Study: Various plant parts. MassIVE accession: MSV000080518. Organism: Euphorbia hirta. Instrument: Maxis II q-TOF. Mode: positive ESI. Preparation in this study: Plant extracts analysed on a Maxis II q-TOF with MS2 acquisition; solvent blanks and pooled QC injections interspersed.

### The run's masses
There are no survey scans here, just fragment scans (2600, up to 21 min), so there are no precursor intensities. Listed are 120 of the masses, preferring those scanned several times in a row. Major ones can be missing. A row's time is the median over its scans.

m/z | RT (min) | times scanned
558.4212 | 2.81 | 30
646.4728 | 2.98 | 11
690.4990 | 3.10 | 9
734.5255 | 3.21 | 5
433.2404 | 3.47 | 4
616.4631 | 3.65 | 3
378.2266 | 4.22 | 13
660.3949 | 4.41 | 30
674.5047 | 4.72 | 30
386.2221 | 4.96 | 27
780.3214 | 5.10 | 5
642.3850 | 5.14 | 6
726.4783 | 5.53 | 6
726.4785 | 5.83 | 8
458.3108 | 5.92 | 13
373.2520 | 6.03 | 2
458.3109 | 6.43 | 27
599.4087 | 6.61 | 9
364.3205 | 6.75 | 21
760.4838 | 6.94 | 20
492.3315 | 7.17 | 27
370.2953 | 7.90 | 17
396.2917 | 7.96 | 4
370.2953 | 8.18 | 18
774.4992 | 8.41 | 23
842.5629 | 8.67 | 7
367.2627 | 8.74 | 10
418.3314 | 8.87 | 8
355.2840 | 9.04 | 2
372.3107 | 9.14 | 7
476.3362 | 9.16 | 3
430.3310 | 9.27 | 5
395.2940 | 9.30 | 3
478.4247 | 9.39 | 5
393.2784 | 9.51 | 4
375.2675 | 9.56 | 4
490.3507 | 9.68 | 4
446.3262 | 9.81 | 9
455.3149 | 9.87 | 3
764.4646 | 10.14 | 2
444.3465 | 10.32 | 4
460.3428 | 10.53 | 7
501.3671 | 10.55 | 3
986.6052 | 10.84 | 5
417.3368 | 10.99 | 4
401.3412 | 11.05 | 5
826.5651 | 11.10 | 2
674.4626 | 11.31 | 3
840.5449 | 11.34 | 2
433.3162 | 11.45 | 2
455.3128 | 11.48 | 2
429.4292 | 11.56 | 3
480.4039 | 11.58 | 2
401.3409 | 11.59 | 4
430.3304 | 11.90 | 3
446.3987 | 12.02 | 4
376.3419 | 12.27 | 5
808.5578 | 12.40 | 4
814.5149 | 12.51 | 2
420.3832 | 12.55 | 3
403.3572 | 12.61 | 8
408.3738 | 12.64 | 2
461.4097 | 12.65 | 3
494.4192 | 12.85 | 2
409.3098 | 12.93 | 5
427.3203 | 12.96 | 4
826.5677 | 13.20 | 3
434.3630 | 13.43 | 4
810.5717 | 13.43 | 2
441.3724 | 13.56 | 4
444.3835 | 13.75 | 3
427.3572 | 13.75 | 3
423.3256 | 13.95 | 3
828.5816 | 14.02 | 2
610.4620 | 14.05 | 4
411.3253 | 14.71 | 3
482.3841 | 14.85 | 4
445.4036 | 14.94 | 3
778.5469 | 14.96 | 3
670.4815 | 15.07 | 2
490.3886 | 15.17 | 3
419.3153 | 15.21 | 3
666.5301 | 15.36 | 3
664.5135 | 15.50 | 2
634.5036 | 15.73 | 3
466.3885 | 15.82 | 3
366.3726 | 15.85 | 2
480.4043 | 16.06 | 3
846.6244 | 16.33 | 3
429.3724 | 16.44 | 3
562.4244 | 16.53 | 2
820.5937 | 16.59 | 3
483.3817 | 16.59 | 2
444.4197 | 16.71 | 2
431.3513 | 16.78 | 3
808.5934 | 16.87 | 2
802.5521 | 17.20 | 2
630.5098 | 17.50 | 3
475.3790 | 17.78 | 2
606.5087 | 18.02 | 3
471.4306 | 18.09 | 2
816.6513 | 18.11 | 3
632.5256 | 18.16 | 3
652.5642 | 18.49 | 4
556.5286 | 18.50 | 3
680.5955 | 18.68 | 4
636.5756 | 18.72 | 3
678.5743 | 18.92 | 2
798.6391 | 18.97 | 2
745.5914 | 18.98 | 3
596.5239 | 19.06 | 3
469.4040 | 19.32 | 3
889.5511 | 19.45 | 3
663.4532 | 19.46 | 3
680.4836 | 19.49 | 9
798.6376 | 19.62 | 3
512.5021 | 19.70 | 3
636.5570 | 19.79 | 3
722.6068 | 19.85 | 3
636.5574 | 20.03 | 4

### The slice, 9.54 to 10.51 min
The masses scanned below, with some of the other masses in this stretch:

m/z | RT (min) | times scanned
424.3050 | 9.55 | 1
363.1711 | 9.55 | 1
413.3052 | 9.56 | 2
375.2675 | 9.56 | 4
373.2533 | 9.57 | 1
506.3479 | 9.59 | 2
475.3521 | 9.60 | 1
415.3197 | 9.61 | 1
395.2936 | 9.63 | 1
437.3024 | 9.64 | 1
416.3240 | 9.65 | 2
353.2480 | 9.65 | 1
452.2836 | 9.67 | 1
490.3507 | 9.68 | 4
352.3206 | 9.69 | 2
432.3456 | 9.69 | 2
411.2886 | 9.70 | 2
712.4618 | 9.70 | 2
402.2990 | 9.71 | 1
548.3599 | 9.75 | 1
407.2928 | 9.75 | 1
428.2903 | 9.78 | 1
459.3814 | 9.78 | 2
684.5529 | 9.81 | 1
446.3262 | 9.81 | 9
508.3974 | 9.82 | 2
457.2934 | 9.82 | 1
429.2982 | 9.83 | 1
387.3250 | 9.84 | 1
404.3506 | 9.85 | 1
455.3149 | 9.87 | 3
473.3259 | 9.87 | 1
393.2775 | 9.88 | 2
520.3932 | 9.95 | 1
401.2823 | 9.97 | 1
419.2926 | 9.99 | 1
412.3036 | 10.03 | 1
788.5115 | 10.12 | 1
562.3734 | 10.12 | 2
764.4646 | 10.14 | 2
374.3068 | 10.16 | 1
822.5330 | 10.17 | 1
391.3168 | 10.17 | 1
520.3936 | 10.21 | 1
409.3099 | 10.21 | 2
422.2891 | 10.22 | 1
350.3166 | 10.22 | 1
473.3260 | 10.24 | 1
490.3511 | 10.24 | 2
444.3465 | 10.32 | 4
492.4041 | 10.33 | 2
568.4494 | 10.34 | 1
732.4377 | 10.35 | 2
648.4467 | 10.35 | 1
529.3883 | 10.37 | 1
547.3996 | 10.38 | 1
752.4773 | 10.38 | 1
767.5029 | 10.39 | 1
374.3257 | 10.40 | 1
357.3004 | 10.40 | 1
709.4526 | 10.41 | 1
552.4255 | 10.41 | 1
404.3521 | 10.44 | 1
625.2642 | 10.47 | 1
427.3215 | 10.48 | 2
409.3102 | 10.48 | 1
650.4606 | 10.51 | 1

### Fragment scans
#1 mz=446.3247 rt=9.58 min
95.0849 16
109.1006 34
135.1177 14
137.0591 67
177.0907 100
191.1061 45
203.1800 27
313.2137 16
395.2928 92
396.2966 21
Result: Tentatively CC(C)=CC(O)C(O)C(C)=CCCC(C)=CCCC1(C)CCc2cc(O)cc(C)c2O1 or a related isomer (C27H40O4, [M+NH4]+). Estimated probability 0.50. Likely class: Prenol lipids.
Fragment ions:
  191.1061 C12H15O2+
  177.0907 C11H13O2+
  137.0591 C8H9O2+
  109.1006 C8H13+
  95.0849 C7H11+

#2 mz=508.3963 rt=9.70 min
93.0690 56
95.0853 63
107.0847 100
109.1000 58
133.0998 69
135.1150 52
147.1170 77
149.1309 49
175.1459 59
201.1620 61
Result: Small ions: 147.1170 C11H15+, 107.0847 C8H11+, 95.0853 C7H11+, 93.0690 C7H9+.

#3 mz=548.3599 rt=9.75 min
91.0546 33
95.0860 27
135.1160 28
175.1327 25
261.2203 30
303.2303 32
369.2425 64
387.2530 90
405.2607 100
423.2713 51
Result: Tentative composition C31H50NO7+. This scan alone may not settle the call. Estimated probability 0.70.
Fragment ions:
  423.2713 C24H39O6+
  387.2530 C24H35O4+
  369.2425 C24H33O3+
  303.2303 C20H31O2+
  261.2203 C18H29O+
  175.1327 C9H19O3+
  95.0860 C7H11+
  91.0546 C7H7+

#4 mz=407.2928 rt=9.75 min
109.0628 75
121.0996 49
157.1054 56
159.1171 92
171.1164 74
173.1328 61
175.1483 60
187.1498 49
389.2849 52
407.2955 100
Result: Small ions: 173.1328 C13H17+, 171.1164 C13H15+, 159.1171 C12H15+.

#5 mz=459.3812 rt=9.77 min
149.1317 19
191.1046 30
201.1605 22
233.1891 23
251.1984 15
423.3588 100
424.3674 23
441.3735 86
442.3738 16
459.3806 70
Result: Tentative composition C30H51O3+. Another ion of the same compound would help confirm this.

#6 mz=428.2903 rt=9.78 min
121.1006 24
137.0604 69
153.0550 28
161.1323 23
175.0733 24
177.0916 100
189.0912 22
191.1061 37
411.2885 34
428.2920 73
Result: Not annotated.

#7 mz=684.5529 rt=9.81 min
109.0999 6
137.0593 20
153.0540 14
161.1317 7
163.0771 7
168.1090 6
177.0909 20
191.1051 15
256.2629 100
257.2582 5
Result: Small ions: 153.0540 C8H9O3+.

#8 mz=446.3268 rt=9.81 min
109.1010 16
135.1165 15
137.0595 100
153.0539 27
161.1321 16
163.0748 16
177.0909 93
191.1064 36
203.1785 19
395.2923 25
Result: The ion is C27H44NO4+. Estimated probability 1.00. Likely class: Prenol lipids.
Fragment ions:
  203.1785 C15H23+
  191.1064 C12H15O2+
  177.0909 C11H13O2+
  163.0748 C10H11O2+
  153.0539 C8H9O3+
  137.0595 C8H9O2+
  109.1010 C8H13+

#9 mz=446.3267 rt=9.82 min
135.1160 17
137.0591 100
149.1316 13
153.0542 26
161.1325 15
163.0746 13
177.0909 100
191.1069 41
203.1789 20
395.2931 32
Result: The ion is C27H44NO4+. Estimated probability 1.00. Likely class: Prenol lipids.
Fragment ions:
  203.1789 C15H23+
  191.1069 C12H15O2+
  177.0909 C11H13O2+
  163.0746 C10H11O2+
  153.0542 C8H9O3+
  137.0591 C8H9O2+

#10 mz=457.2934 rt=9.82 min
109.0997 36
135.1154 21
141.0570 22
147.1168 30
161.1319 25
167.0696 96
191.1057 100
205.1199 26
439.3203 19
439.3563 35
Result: Small ions: 147.1168 C11H15+.

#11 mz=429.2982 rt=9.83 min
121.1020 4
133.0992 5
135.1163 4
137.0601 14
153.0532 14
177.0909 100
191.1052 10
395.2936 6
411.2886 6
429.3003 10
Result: This mass peaks at the same time as that of scan 1, and the two masses fit one molecule, C27H40O4, as [M+NH4]+ there and [M+H]+ here. That would make the ion C27H41O4+.
Fragment ions:
  429.3003 C27H41O4+ (precursor)
  411.2886 C27H39O3+ loss of H2O
  177.0909 C11H13O2+
  137.0601 C8H9O2+

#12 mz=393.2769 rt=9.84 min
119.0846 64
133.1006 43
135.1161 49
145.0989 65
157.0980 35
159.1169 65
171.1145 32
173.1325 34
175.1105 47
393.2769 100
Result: The ion is C27H37O2+.

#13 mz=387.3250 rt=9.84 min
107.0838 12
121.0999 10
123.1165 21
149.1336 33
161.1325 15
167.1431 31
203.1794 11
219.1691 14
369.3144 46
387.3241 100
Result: The ion is C26H43O2+. Estimated probability 0.91.
Fragment ions:
  387.3241 C26H43O2+ (precursor)
  369.3144 C26H41O+ loss of H2O
  203.1794 C15H23+
  167.1431 C11H19O+

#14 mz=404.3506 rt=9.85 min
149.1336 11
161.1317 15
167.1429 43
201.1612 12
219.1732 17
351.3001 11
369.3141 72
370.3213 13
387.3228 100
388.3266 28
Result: Mass differences fit NH3 to 387.3228, H2O + NH3 to 369.3141. Small ions: 167.1429 C11H19O+.

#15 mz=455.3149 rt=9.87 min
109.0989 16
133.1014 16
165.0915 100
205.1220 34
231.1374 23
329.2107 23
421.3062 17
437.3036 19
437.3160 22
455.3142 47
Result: The ion is C29H43O4+. Estimated probability 0.97.
Fragment ions:
  455.3142 C29H43O4+ (precursor)
  437.3036 C29H41O3+ loss of H2O
  329.2107 C21H29O3+
  231.1374 C15H19O2+
  205.1220 C13H17O2+
  165.0915 C10H13O2+

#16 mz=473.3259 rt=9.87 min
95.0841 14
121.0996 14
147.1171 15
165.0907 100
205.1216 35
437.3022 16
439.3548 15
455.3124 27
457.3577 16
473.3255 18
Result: C29H45O5+; most likely C29H44O5 as [M+H]+. No structure assigned.

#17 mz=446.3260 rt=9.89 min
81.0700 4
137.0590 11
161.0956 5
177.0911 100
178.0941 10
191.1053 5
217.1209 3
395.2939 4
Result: C27H44NO4+; most likely C27H40O4 as [M+NH4]+. No structure assigned. Estimated probability 0.91. Likely class: Prenol lipids.
Fragment ions:
  191.1053 C12H15O2+
  177.0911 C11H13O2+
  161.0956 C11H13O+
  137.0590 C8H9O2+
  81.0700 C6H9+

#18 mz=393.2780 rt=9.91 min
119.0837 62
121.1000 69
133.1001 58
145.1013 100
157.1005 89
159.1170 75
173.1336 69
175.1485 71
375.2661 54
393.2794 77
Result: The ion is C27H37O2+. Estimated probability 0.99.
Fragment ions:
  393.2794 C27H37O2+ (precursor)
  375.2661 C27H35O+ loss of H2O
  175.1485 C13H19+
  159.1170 C12H15+
  157.1005 C12H13+
  145.1013 C11H13+

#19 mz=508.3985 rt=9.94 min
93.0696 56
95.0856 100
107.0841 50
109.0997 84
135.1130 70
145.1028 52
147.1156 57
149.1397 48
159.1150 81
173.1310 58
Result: The ion is C30H54NO5+. This scan alone may not settle the call.

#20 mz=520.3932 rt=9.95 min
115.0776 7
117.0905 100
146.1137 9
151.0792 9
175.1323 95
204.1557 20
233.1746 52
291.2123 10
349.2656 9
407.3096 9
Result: Small ions: 117.0905 C6H13O2+. Tentative formulas, best first: C26H54N3O7+ 0.17.

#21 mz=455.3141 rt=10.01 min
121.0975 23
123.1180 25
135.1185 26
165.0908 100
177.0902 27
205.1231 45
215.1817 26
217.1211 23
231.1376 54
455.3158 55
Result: Elutes with scan 16, and together they fit one molecule, C29H44O5, as [M+H]+ there and [M+H-H2O]+ here. So this ion is probably C29H43O4+.

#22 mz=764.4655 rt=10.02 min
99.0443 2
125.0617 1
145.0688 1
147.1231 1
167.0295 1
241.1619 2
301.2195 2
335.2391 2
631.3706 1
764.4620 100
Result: Small ions: 147.1231 C5H15N4O+, 99.0443 C5H7O2+.

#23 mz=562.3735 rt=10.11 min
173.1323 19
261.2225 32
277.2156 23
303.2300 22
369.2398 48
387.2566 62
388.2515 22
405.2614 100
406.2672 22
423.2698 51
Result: C32H52NO7+; most likely C32H48O7 as [M+NH4]+. No structure assigned.

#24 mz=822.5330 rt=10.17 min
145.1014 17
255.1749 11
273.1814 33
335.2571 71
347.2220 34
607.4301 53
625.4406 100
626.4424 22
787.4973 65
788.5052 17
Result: Mass differences fit H2O + NH3 to 787.4973. Small ions: 145.1014 C11H13+.

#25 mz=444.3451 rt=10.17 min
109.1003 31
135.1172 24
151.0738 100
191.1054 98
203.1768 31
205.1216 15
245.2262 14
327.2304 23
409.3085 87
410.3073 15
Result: C28H46NO3+; most likely C28H42O3 as [M+NH4]+. No structure assigned. Estimated probability 0.99. Likely class: Prenol lipids.
Fragment ions:
  409.3085 C28H41O2+ loss of H2O + NH3
  327.2304 C22H31O2+
  245.2262 C18H29+
  205.1216 C13H17O2+
  191.1054 C12H15O2+
  109.1003 C8H13+

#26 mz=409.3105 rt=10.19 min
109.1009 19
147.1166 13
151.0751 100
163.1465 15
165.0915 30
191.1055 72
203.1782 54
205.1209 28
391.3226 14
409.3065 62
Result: Tentative formulas, best first: C28H41O2+ 0.53. If C28H41O2+: assigned product ions: 205.1209 C13H17O2+, 203.1782 C15H23+, 191.1055 C12H15O2+, 165.0915 C10H13O2+, 151.0751 C9H11O2+, 147.1166 C11H15+, 109.1009 C8H13+.

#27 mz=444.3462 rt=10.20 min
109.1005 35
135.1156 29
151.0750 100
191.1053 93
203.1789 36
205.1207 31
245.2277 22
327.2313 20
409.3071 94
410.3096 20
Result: C28H46NO3+; most likely C28H42O3 as [M+NH4]+. No structure assigned. Estimated probability 0.99. Likely class: Prenol lipids.
Fragment ions:
  327.2313 C22H31O2+
  203.1789 C15H23+
  191.1053 C12H15O2+
  151.0750 C9H11O2+
  109.1005 C8H13+

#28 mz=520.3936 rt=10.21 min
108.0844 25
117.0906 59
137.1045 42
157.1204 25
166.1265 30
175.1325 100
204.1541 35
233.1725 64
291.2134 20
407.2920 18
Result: Small ions: 117.0906 C6H13O2+.

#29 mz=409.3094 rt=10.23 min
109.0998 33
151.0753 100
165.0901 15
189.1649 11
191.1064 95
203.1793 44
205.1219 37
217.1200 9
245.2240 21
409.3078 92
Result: The ion is C28H41O2+. This scan alone may not settle the call. Estimated probability 0.95.
Fragment ions:
  409.3078 C28H41O2+ (precursor)
  205.1219 C13H17O2+
  203.1793 C15H23+
  191.1064 C12H15O2+
  165.0901 C10H13O2+
  151.0753 C9H11O2+

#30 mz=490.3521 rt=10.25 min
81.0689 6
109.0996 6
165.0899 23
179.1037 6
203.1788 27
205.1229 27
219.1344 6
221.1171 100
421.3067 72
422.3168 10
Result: The ion is C29H48NO5+. Another ion of the same compound would help confirm this. Estimated probability 0.91.
Fragment ions:
  221.1171 C13H17O3+
  203.1788 C15H23+
  165.0899 C10H13O2+
  81.0689 C6H9+

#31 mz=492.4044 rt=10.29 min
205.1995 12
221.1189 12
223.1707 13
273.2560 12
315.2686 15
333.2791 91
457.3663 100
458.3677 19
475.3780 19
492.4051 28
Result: C30H54NO4+; most likely C30H50O4 as [M+NH4]+. No structure assigned. Estimated probability 0.96.
Possible structures for C30H50O4 [M+NH4]+ (probability):
  eichlerianic acid, C=C(C)C1CCC2(C)C(CCC3C(C4(C)CCC(C(C)(C)O)O4)CCC32C)C1(C)CCC(=O)O, p=27%
  none of these, p=73%
Fragment ions:
  492.4051 C30H54NO4+ (precursor)
  475.3780 C30H51O4+ loss of NH3
  457.3663 C30H49O3+ loss of H2O + NH3
  333.2791 C22H37O2+
  315.2686 C22H35O+
  273.2560 C20H33+

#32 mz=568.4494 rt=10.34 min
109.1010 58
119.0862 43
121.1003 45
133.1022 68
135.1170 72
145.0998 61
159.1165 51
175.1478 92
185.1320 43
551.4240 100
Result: Small ions: 159.1165 C12H15+, 109.1010 C8H13+.

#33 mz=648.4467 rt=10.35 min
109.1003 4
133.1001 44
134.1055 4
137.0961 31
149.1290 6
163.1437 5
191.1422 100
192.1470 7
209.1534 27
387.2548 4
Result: Tentative composition C37H62NO8+. Estimated probability 0.84.
Fragment ions:
  209.1534 C13H21O2+
  191.1422 C13H19O+
  137.0961 C9H13O+
  109.1003 C8H13+

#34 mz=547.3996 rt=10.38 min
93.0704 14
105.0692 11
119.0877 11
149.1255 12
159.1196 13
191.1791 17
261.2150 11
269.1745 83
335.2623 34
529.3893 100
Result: Tentative composition C33H55O6+. Estimated probability 0.82.
Fragment ions:
  529.3893 C33H53O5+ loss of H2O
  269.1745 C15H25O4+
  191.1791 C14H23+
  105.0692 C8H9+
  93.0704 C7H9+

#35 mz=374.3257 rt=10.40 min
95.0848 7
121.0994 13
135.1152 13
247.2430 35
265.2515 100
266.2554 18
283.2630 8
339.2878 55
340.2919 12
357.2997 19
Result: Lipid MG 18:1 (C21H40O4, [M+NH4]+); chains and positions are not fixed. Estimated probability 0.91.
Fragment ions:
  357.2997 C21H41O4+ loss of NH3
  339.2878 C21H39O3+ loss of H2O + NH3
  283.2630 C18H35O2+ loss of C3H9NO2
  265.2515 C18H33O+
  95.0848 C7H11+

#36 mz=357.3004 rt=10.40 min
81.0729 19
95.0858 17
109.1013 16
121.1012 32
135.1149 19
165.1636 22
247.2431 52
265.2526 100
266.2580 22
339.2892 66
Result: Elutes with scan 35, and together they fit one molecule, C21H40O4, as [M+NH4]+ there and [M+H]+ here. That would make the ion C21H41O4+.
Fragment ions:
  339.2892 C21H39O3+ loss of H2O
  265.2526 C18H33O+ loss of C3H8O3
  165.1636 C12H21+
  109.1013 C8H13+
  95.0858 C7H11+

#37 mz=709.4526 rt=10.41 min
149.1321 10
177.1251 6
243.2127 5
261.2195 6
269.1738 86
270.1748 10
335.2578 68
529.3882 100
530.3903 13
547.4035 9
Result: Mass differences fit C6H12O6 to 529.3882.

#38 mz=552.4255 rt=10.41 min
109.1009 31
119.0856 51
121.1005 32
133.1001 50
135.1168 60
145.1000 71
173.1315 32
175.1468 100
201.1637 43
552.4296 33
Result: Tentative composition C32H58NO6+. Estimated probability 0.60.
Fragment ions:
  552.4296 C32H58NO6+ (precursor)
  201.1637 C15H21+
  175.1468 C13H19+
  173.1315 C13H17+
  145.1000 C11H13+
  119.0856 C9H11+
  109.1009 C8H13+

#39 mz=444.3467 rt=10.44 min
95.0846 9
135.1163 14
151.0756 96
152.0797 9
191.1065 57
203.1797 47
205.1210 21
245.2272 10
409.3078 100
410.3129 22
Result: C28H46NO3+; most likely C28H42O3 as [M+NH4]+. No structure assigned. Estimated probability 0.98. Likely class: Prenol lipids.
Fragment ions:
  409.3078 C28H41O2+ loss of H2O + NH3
  205.1210 C13H17O2+
  203.1797 C15H23+
  191.1065 C12H15O2+
  151.0756 C9H11O2+
  95.0846 C7H11+

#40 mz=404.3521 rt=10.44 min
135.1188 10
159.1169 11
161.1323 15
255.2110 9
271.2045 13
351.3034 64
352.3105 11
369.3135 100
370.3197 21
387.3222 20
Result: C26H46NO2+; most likely C26H42O2 as [M+NH4]+. No structure assigned. Estimated probability 0.95. Likely class: Steroids and steroid derivatives.
Possible structures for C26H42O2 [M+NH4]+ (probability):
  CC(=O)CCCC(C)C1CCC2C3CC=C4CC(O)CCC4(C)C3CCC12C, p=29%
  CCC(=O)CCC(C)C1CCC2C3CC=C4CC(O)CCC4(C)C3CCC12C, p=26%
  none of these, p=45%
Fragment ions:
  369.3135 C26H41O+ loss of H2O + NH3
  352.3105 C26H40+•
  351.3034 C26H39+ loss of 2 H2O + NH3
  159.1169 C12H15+

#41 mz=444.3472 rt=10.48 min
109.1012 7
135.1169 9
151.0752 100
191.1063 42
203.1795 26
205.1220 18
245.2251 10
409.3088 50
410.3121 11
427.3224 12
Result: C28H46NO3+; most likely C28H42O3 as [M+NH4]+. No structure assigned. Estimated probability 0.99. Likely class: Prenol lipids.
Fragment ions:
  409.3088 C28H41O2+ loss of H2O + NH3
  245.2251 C18H29+
  205.1220 C13H17O2+
  203.1795 C15H23+
  191.1063 C12H15O2+
  151.0752 C9H11O2+
  109.1012 C8H13+

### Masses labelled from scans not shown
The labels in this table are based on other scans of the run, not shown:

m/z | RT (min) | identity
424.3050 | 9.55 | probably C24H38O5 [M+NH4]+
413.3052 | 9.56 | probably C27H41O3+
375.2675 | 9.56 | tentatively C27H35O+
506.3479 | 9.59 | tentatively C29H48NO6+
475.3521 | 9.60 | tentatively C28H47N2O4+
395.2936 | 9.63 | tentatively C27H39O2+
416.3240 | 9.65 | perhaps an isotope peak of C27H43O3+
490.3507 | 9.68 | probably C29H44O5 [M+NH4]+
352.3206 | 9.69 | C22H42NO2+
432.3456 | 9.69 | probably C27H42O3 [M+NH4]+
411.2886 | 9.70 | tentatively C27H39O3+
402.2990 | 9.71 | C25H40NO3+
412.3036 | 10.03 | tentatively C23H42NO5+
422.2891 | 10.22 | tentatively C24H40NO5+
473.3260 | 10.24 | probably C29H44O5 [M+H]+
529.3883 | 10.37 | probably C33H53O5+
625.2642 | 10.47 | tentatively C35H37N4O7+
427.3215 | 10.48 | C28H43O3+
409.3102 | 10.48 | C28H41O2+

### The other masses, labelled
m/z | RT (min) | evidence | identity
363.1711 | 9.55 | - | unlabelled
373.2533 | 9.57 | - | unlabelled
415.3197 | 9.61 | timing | probably [M+H]+ of the molecule that gives 432.3456 (C27H42O3)
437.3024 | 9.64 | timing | probably [M+Na]+ of the molecule that gives 432.3456 (C27H42O3)
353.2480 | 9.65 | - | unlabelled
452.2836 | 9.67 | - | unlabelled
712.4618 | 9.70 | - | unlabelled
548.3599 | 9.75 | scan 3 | tentatively C31H50NO7+
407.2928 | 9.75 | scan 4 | unlabelled
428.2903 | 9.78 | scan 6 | unlabelled
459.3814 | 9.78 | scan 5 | tentatively C30H51O3+
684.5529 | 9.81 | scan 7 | unlabelled
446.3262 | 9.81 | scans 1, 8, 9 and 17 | tentatively CC(C)=CC(O)C(O)C(C)=CCCC(C)=CCCC1(C)CCc2cc(O)cc(C)c2O1 or an isomer, C27H40O4 [M+NH4]+
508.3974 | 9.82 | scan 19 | probably C30H54NO5+
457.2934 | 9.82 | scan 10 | unlabelled
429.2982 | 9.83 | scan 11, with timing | probably [M+H]+ of the molecule that gives 446.3262 (C27H40O4)
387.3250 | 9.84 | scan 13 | C26H43O2+
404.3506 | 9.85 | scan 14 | unlabelled
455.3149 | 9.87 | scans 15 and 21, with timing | probably [M+H-H2O]+ of the molecule that gives 473.3259 (C29H44O5)
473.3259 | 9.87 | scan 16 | probably C29H44O5 [M+H]+
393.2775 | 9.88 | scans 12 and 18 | probably C27H37O2+
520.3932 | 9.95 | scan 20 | unlabelled
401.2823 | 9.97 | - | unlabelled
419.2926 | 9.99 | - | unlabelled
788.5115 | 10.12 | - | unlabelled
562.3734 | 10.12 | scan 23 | probably C32H48O7 [M+NH4]+
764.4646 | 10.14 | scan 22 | unlabelled
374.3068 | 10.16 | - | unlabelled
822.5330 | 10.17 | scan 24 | unlabelled
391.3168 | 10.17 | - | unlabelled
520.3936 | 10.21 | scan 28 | unlabelled
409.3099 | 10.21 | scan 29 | probably C28H41O2+
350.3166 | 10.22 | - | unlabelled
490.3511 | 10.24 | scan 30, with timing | probably [M+NH4]+ of the molecule that gives 473.3260 (C29H44O5)
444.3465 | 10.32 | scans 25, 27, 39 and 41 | probably C28H42O3 [M+NH4]+
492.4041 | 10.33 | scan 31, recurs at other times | probably C30H50O4 [M+NH4]+ (perhaps background, or a peak's tail)
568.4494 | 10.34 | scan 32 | unlabelled
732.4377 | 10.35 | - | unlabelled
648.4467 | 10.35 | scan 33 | tentatively C37H62NO8+
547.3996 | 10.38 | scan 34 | tentatively C33H55O6+
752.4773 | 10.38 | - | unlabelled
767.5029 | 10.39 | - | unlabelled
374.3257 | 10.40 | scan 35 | MG 18:1, C21H40O4 [M+NH4]+
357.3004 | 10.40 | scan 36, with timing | probably [M+H]+ of the molecule that gives 374.3257 (MG 18:1)
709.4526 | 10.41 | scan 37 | unlabelled
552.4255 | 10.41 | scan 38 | tentatively C32H58NO6+
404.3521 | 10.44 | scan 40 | probably C26H42O2 [M+NH4]+
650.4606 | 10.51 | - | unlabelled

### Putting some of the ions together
- At 9.69 min, 3 masses probably come from one molecule, C27H42O3: 432.3456 [M+NH4]+, 415.3197 [M+H]+ and 437.3024 [M+Na]+.
- At 9.81 min, 2 masses probably come from one molecule, tentatively CC(C)=CC(O)C(O)C(C)=CCCC(C)=CCCC1(C)CCc2cc(O)cc(C)c2O1 or an isomer (C27H40O4): 446.3262 [M+NH4]+ and 429.2982 [M+H]+.
- At 9.87 min, 2 masses probably come from one molecule, C29H44O5: 473.3259 [M+H]+ and 455.3149 [M+H-H2O]+.
- At 10.24 min, 2 masses probably come from one molecule, C29H44O5: 473.3260 [M+H]+ and 490.3511 [M+NH4]+.
- At 10.40 min, 2 masses probably come from one molecule, MG 18:1 (C21H40O4): 374.3257 [M+NH4]+ and 357.3004 [M+H]+.